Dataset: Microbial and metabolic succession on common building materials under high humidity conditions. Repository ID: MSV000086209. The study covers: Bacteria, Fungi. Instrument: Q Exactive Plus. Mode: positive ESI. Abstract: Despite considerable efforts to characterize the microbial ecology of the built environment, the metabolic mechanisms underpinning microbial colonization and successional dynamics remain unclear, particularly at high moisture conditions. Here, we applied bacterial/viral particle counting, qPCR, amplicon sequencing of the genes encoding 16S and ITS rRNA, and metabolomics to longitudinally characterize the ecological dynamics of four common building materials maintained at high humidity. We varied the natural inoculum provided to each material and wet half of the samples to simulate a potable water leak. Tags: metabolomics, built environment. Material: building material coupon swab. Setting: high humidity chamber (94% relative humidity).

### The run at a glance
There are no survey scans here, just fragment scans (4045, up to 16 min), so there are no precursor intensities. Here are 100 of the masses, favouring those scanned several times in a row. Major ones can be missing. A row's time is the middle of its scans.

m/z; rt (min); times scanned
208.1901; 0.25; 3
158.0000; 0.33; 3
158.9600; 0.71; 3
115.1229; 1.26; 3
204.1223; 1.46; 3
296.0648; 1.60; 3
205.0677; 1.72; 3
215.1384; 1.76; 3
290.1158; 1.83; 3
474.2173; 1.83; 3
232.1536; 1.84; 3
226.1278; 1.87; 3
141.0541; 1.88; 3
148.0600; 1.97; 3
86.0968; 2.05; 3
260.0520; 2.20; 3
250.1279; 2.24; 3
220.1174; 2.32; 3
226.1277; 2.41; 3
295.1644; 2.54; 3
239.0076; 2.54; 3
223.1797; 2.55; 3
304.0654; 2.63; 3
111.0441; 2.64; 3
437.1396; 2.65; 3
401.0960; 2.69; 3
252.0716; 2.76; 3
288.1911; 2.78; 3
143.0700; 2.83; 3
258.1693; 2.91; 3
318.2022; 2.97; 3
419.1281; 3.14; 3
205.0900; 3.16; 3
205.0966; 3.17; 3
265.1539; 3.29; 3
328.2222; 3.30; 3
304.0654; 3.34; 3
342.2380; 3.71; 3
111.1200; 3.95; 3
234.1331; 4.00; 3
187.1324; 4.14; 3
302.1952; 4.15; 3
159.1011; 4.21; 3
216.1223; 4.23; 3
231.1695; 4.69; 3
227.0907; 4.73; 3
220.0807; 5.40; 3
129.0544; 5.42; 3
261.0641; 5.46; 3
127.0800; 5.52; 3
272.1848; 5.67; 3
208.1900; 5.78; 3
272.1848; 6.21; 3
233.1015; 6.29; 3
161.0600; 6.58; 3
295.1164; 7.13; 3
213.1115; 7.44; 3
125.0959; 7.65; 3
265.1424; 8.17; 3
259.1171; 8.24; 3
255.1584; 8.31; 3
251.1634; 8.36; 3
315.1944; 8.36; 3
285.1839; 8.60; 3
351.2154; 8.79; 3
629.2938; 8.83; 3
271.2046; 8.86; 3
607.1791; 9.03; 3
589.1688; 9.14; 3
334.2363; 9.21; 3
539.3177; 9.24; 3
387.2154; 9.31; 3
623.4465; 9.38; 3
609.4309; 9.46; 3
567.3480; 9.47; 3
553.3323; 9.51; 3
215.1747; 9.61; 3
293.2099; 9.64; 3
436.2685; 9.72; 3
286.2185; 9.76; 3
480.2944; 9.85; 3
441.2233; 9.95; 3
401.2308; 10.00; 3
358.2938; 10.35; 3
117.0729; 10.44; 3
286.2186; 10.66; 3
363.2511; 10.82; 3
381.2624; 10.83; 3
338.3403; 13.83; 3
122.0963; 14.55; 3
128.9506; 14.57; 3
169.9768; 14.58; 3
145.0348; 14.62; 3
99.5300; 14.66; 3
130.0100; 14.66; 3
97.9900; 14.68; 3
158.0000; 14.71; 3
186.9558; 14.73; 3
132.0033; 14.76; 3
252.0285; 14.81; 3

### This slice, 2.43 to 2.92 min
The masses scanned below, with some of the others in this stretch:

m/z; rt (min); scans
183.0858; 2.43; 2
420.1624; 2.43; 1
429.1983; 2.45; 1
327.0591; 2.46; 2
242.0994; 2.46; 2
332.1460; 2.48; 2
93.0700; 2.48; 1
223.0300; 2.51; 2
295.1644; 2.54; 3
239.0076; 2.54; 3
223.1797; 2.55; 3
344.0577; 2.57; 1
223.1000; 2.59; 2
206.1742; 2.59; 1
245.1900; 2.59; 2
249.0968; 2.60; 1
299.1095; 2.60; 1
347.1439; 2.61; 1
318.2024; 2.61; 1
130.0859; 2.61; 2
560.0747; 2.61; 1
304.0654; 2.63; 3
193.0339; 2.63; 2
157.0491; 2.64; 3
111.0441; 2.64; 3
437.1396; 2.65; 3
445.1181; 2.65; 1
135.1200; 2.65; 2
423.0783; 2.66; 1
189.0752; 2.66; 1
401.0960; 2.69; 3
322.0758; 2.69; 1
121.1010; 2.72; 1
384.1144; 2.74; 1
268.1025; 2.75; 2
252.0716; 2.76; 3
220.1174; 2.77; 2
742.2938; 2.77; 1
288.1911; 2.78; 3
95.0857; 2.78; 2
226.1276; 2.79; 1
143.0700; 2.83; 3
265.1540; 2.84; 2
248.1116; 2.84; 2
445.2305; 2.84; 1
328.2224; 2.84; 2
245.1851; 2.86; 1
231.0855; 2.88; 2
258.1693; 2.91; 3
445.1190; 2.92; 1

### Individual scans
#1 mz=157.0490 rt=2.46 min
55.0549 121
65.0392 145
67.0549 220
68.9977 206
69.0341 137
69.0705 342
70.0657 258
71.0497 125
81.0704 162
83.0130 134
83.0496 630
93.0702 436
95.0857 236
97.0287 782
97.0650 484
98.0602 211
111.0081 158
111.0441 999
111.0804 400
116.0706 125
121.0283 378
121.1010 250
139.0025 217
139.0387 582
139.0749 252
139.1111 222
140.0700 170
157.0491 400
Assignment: Ion C7H9O4+; neutral C7H8O4, RDBE 4; structure open.
Peaks:
55.0549 C4H7+ (C3H2O4 lost)
65.0392 C5H5+ (C2H4O4 lost)
67.0549 C5H7+ (C2H2O4 lost)
68.9977 C3HO2+ (C4H8O2 lost)
69.0341 C4H5O+ (C3H4O3 lost)
69.0705 C5H9+ (C2O4 lost)
71.0497 C4H7O+ (C3H2O3 lost)
83.0130 C4H3O2+ (C3H6O2 lost)
83.0496 C5H7O+ (C2H2O3 lost)
97.0287 C5H5O2+ (C2H4O2 lost)
111.0081 C5H3O3+ (C2H6O lost)
111.0441 C6H7O2+ (CH2O2 lost)
121.0283 C7H5O2+ (2 H2O lost)
139.0387 C7H7O3+ (H2O lost)
157.0491 C7H9O4+ precursor

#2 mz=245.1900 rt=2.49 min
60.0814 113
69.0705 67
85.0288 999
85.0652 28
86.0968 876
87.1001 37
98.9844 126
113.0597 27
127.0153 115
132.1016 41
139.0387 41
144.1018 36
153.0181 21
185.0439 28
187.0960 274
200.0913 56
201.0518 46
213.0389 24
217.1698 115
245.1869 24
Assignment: Fragments with one fitting formula: 69.0705 C5H9+. Formula: undetermined. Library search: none.

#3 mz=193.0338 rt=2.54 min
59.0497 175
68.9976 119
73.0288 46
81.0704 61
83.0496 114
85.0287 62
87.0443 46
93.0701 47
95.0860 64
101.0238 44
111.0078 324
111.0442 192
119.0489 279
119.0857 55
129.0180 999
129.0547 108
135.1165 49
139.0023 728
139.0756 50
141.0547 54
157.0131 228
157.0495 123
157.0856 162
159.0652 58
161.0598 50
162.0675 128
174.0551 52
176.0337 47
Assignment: Ion C6H9O7+, likely [M+H]+ of C6H8O7; structure open. Estimated probability 0.96.
Candidates for C6H8O7 [M+H]+, with the chance of each:
Citric acid, O=C(O)CC(O)(CC(=O)O)C(=O)O, p=47%
2-(dioxiran-3-ylmethyl)-2-hydroxybutanedioic acid, O=C(O)CC(O)(CC1OO1)C(=O)O, p=6%
2-[(3R)-3,5,5-trihydroxy-2-oxooxolan-3-yl]acetic acid, O=C(O)CC1(O)CC(O)(O)OC1=O, p=3%
not listed, p=44%
Peaks:
59.0497 C3H7O+ (C3H2O6 lost)
68.9976 C3HO2+ (C3H8O5 lost)
73.0288 C3H5O2+ (C3H4O5 lost)
85.0287 C4H5O2+ (C2H4O5 lost)
87.0443 C4H7O2+ (C2H2O5 lost)
101.0238 C4H5O3+ (C2H4O4 lost)
111.0078 C5H3O3+
129.0180 C5H5O4+ (CH2O2 + H2O lost)
157.0131 C6H5O5+ (2 H2O lost)

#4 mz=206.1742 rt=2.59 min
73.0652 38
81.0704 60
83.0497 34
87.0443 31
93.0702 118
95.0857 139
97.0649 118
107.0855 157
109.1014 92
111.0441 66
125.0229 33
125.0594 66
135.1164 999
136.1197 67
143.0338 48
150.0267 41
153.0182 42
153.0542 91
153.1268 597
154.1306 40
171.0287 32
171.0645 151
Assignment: Ion C10H24NO3+, likely [M+NH4]+ of C10H20O3; structure open. Estimated probability 0.98.
Peaks:
81.0704 C6H9+
93.0702 C7H9+
95.0857 C7H11+
97.0649 C6H9O+
107.0855 C8H11+
109.1014 C8H13+
135.1164 C10H15+
153.1268 C10H17O+ (2 H2O + NH3 lost)

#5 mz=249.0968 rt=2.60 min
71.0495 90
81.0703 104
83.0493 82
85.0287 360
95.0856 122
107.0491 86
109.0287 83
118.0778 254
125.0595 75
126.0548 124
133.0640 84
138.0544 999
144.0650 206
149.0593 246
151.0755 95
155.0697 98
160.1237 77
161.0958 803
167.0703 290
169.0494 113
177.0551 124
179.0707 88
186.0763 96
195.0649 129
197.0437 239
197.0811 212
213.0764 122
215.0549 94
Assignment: Losses from the precursor: 2 H2O to 213.0764, 3 H2O to 195.0649. Fragments with one fitting formula: 144.0650 C6H10NO3+, 85.0287 C4H5O2+, 83.0493 C5H7O+, 81.0703 C6H9+, 71.0495 C4H7O+. Formula: undetermined. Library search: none.

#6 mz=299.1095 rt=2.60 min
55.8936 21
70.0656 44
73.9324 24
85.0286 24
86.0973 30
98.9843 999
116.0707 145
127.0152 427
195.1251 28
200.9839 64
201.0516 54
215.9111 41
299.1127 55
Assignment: [M+Na]+ of C12H20O7, probably Triethyl citrate, CCOC(=O)CC(O)(CC(=O)OCC)C(=O)OCC. Estimated probability 0.78. Likely class: Carboxylic acids and derivatives. This ion alone may not settle the call.

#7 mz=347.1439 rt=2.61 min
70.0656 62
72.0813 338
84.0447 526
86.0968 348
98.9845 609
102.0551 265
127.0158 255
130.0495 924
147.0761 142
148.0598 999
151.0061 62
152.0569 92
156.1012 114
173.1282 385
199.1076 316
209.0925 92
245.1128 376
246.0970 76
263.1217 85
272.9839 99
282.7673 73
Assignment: Best ion formula, uncertain: C14H23N2O8+. Estimated probability 0.80. Likely class: Carboxylic acids and derivatives.
Candidates for C14H22N2O8 [M+H]+, with the chance of each:
CC(C)C(=O)CCC(NC(=O)NC(CCC(=O)O)C(=O)O)C(=O)O, p=13%
CCCC(=O)NC(CCC(=O)O)C(=O)NC(CCC(=O)O)C(=O)O (in silico), p=3%
not listed, p=84%
Peaks:
70.0656 C4H8N+
72.0813 C4H10N+
84.0447 C4H6NO+
86.0968 C5H12N+
102.0551 C4H8NO2+
130.0495 C5H8NO3+
147.0761 C5H11N2O3+
148.0598 C5H10NO4+ (C9H13NO4 lost)
156.1012 C8H14NO2+ (C6H9NO6 lost)
173.1282 C8H17N2O2+ (C6H6O6 lost)
199.1076 C9H15N2O3+ (C5H8O5 lost)
209.0925 C10H13N2O3+ (C4H10O5 lost)
245.1128 C10H17N2O5+ (C4H6O3 lost)
246.0970 C10H16NO6+ (C4H7NO2 lost)

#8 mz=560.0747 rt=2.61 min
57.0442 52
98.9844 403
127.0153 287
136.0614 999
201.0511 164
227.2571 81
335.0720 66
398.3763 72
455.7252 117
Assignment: Fragments with one fitting formula: 57.0442 C2H5N2+. Tentative formulas, best first: C15H24N5O14P2+ 0.10. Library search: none.

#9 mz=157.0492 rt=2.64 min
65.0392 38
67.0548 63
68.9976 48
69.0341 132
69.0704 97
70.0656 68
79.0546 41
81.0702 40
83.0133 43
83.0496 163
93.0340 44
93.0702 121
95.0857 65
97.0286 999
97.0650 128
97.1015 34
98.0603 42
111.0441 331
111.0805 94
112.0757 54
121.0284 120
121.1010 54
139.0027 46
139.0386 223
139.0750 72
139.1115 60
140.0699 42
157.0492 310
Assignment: Ion C7H9O4+, likely [M+H]+ of C7H8O4; structure open. Estimated probability 0.83.
Peaks:
67.0548 C5H7+ (C2H2O4 lost)
68.9976 C3HO2+ (C4H8O2 lost)
69.0341 C4H5O+ (C3H4O3 lost)
69.0704 C5H9+ (C2O4 lost)
79.0546 C6H7+ (CH2O4 lost)
83.0133 C4H3O2+ (C3H6O2 lost)
83.0496 C5H7O+ (C2H2O3 lost)
93.0340 C6H5O+ (CH2O2 + H2O lost)
97.0286 C5H5O2+ (C2H4O2 lost)
111.0441 C6H7O2+ (CH2O2 lost)
121.0284 C7H5O2+ (2 H2O lost)
139.0386 C7H7O3+ (H2O lost)
157.0492 C7H9O4+ precursor

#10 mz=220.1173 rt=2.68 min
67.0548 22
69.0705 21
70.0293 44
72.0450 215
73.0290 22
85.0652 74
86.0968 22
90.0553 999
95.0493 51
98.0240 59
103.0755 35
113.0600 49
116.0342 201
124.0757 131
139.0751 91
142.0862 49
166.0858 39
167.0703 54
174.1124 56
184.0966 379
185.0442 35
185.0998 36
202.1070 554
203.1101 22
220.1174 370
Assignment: Level 2: pantothenic acid | C9H17NO5 | [M+H]+ | CC(C)(CO)C(O)C(=O)NCCC(=O)O.
Peaks:
67.0548 C5H7+ (C4H11NO5 lost)
69.0705 C5H9+ (C4H9NO5 lost)
70.0293 C3H4NO+ (C6H14O4 lost)
72.0450 C3H6NO+ (C6H12O4 lost)
73.0290 C3H5O2+ (C6H13NO3 lost)
85.0652 C5H9O+ (C4H9NO4 lost)
86.0968 C5H12N+ (C4H6O5 lost)
90.0553 C3H8NO2+ (C6H10O3 lost)
95.0493 C6H7O+
98.0240 C4H4NO2+
103.0755 C5H11O2+ (*C(O)C(C)(C)CO)
113.0600 C6H9O2+ (C3H9NO3 lost)
116.0342 C4H6NO3+ (*C(=O)NCCC(=O)O)
124.0757 C7H10NO+
142.0862 C7H12NO2+ (C2H6O3 lost)
166.0858 C9H12NO2+ (3 H2O lost)
174.1124 C8H16NO3+ (CH2O2 lost)
184.0966 C9H14NO3+ (2 H2O lost)
202.1070 C9H16NO4+ (H2O lost)
220.1174 C9H18NO5+ precursor

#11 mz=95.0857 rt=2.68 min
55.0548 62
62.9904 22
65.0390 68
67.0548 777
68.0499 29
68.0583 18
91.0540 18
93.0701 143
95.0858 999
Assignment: Composition C7H11+; not identified further. Estimated probability 1.00.
Peaks:
55.0548 C4H7+ (C3H4 lost)
65.0390 C5H5+ (C2H6 lost)
67.0548 C5H7+ (C2H4 lost)
95.0858 C7H11+ precursor

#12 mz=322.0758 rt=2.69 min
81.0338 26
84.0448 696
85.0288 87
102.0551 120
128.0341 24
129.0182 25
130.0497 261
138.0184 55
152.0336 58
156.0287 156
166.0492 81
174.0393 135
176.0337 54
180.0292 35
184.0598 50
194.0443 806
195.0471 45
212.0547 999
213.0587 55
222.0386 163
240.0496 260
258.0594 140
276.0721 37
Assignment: Ion C11H16NO10+, likely [M+H]+ of C11H15NO10; structure open. Estimated probability 1.00. Likely class: Carboxylic acids and derivatives.
Peaks:
84.0448 C4H6NO+
85.0288 C4H5O2+
102.0551 C4H8NO2+
130.0497 C5H8NO3+ (C6H8O7 lost)
138.0184 C6H4NO3+ (C5H12O7 lost)
152.0336 C7H6NO3+ (C4H10O7 lost)
156.0287 C6H6NO4+ (C5H10O6 lost)
166.0492 C8H8NO3+ (C3H8O7 lost)
174.0393 C6H8NO5+ (C5H8O5 lost)
176.0337 C9H6NO3+
184.0598 C8H10NO4+ (C3H6O6 lost)
194.0443 C9H8NO4+
212.0547 C9H10NO5+ (C2H6O5 lost)
240.0496 C10H10NO6+

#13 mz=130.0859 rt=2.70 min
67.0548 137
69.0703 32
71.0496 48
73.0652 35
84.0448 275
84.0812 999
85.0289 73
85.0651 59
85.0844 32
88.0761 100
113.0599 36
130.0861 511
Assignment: Ion C6H12NO2+, likely [M+H]+ of C6H11NO2; structure open. Estimated probability 0.93.
Peaks:
67.0548 C5H7+ (CH5NO2 lost)
71.0496 C4H7O+ (C2H5NO lost)
84.0448 C4H6NO+ (C2H6O lost)
84.0812 C5H10N+ (CH2O2 lost)
85.0289 C4H5O2+ (C2H7N lost)
85.0651 C5H9O+ (CH3NO lost)
88.0761 C4H10NO+ (C2H2O lost)
130.0861 C6H12NO2+ precursor

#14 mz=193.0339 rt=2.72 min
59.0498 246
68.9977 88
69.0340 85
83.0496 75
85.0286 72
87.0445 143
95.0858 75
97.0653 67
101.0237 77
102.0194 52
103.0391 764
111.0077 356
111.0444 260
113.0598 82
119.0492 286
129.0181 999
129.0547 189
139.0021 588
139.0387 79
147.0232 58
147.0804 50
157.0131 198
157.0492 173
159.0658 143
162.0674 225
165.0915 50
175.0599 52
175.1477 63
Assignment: Ion C6H9O7+, likely [M+H]+ of C6H8O7; structure open. Estimated probability 0.96.
Candidates for C6H8O7 [M+H]+, with the chance of each:
Citric acid, O=C(O)CC(O)(CC(=O)O)C(=O)O, p=19%
not listed, p=81%
Peaks:
59.0498 C3H7O+ (C3H2O6 lost)
68.9977 C3HO2+ (C3H8O5 lost)
69.0340 C4H5O+ (C2H4O6 lost)
85.0286 C4H5O2+ (C2H4O5 lost)
87.0445 C4H7O2+ (C2H2O5 lost)
101.0237 C4H5O3+ (C2H4O4 lost)
103.0391 C4H7O3+ (C2H2O4 lost)
111.0077 C5H3O3+
129.0181 C5H5O4+ (CH2O2 + H2O lost)
157.0131 C6H5O5+ (2 H2O lost)

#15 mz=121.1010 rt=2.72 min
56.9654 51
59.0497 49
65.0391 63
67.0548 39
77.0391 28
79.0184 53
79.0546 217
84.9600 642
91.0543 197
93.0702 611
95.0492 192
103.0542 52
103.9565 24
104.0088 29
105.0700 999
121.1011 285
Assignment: Composition C9H13+; not identified further. Estimated probability 1.00.
Peaks:
65.0391 C5H5+ (C4H8 lost)
79.0546 C6H7+ (C3H6 lost)
91.0543 C7H7+ (C2H6 lost)
93.0702 C7H9+ (C2H4 lost)
105.0700 C8H9+ (CH4 lost)
121.1011 C9H13+ precursor

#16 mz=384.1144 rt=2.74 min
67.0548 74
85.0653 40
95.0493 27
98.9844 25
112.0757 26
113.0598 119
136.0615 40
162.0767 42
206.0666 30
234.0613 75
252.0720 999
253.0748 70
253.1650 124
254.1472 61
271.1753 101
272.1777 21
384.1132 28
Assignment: Formula C14H17N5O8, ion [M+H]+. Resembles S-N6-succinyladenosine (O=C(O)CC(Nc1ncnc2c1ncn2C1OC(CO)C(O)C1O)C(=O)O) but not peak for peak; possibly an isomer. (Purine nucleosides)

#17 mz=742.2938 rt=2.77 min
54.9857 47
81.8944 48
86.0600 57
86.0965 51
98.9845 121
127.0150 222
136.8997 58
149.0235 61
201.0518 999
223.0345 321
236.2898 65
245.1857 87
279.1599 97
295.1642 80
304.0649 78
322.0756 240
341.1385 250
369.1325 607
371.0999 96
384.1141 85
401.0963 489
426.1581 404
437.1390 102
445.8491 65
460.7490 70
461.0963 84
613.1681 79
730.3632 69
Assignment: Fragments with one fitting formula: 86.0965 C5H12N+, 86.0600 C4H8NO+. Formula: undetermined. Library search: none.

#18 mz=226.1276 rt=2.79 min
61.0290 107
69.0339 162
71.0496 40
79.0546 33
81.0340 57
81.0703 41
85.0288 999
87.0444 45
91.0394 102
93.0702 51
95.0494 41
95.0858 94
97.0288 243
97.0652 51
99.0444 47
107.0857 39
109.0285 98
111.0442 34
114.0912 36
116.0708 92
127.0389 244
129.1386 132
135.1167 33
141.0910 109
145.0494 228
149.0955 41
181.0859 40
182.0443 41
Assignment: Composition C8H20NO6+; not identified further. Estimated probability 1.00. Likely class: Organooxygen compounds.
Peaks:
61.0290 C2H5O2+ (C6H15NO4 lost)
69.0339 C4H5O+
71.0496 C4H7O+
81.0340 C5H5O+
81.0703 C6H9+
85.0288 C4H5O2+
87.0444 C4H7O2+
91.0394 C3H7O3+ (C5H13NO3 lost)
93.0702 C7H9+
95.0494 C6H7O+
95.0858 C7H11+
97.0288 C5H5O2+
97.0652 C6H9O+
99.0444 C5H7O2+
109.0285 C6H5O2+
127.0389 C6H7O3+
145.0494 C6H9O4+

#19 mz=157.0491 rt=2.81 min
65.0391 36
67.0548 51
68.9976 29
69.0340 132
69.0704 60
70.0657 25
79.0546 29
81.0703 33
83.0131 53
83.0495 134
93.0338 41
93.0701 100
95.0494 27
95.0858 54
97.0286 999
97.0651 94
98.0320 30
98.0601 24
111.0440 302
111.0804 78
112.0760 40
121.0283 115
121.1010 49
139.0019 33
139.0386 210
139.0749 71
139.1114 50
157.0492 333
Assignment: Ion C7H9O4+, likely [M+H]+ of C7H8O4; structure open. Estimated probability 0.87.
Peaks:
67.0548 C5H7+ (C2H2O4 lost)
69.0340 C4H5O+ (C3H4O3 lost)
69.0704 C5H9+ (C2O4 lost)
83.0131 C4H3O2+ (C3H6O2 lost)
83.0495 C5H7O+ (C2H2O3 lost)
93.0338 C6H5O+ (CH2O2 + H2O lost)
97.0286 C5H5O2+ (C2H4O2 lost)
111.0440 C6H7O2+ (CH2O2 lost)
121.0283 C7H5O2+ (2 H2O lost)
139.0386 C7H7O3+ (H2O lost)
157.0492 C7H9O4+ precursor

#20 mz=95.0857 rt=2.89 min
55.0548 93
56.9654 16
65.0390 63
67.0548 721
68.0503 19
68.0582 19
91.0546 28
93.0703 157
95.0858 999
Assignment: Composition C7H11+; not identified further. May be an in-source fragment. Estimated probability 1.00.
Peaks:
55.0548 C4H7+ (C3H4 lost)
65.0390 C5H5+ (C2H6 lost)
67.0548 C5H7+ (C2H4 lost)
95.0858 C7H11+ precursor

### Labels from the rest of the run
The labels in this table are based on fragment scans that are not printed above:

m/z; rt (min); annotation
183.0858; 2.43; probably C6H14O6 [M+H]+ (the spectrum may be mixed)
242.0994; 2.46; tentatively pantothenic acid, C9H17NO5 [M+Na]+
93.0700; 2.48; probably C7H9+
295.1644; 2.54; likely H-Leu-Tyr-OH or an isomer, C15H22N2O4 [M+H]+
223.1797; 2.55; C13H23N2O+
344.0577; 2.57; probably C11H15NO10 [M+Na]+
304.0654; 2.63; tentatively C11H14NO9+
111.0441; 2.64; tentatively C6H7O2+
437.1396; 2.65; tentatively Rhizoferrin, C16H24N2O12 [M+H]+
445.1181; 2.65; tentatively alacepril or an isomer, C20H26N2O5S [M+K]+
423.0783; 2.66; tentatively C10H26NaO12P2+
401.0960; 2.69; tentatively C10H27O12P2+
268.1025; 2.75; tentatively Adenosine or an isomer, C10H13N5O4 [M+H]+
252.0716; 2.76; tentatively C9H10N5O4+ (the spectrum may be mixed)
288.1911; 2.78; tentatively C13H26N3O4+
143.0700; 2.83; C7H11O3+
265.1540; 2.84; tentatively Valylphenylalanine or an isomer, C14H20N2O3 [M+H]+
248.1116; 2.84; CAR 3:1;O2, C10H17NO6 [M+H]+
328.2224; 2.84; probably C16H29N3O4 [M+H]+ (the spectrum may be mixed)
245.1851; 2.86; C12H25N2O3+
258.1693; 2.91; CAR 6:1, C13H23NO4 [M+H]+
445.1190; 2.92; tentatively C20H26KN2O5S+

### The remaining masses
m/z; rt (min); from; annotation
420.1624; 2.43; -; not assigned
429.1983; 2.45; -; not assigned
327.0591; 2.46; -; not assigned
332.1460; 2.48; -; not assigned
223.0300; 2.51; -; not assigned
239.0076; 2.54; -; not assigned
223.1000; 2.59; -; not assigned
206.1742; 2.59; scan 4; probably C10H20O3 [M+NH4]+
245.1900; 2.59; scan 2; not assigned
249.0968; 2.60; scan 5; not assigned
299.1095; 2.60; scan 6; likely Triethyl citrate, C12H20O7 [M+Na]+, usually a lab contaminant
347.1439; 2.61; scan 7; tentatively C14H23N2O8+
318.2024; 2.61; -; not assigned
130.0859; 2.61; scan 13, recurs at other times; probably C6H11NO2 [M+H]+ (perhaps background, or a peak's tail)
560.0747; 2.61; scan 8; not assigned
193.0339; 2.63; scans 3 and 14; probably C6H8O7 [M+H]+
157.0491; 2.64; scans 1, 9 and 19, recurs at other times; probably C7H8O4 [M+H]+ (perhaps background, or a peak's tail)
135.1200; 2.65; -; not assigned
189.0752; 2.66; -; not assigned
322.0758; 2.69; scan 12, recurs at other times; probably C11H15NO10 [M+H]+ (perhaps background, or a peak's tail)
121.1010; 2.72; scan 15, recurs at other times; C9H13+ (perhaps background, or a peak's tail)
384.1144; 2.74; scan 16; tentatively S-N6-succinyladenosine or an isomer, C14H17N5O8 [M+H]+
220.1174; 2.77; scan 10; putatively pantothenic acid, C9H17NO5 [M+H]+
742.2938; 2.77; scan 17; not assigned
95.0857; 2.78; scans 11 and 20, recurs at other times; C7H11+ (perhaps background, or a peak's tail)
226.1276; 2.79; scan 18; C8H20NO6+
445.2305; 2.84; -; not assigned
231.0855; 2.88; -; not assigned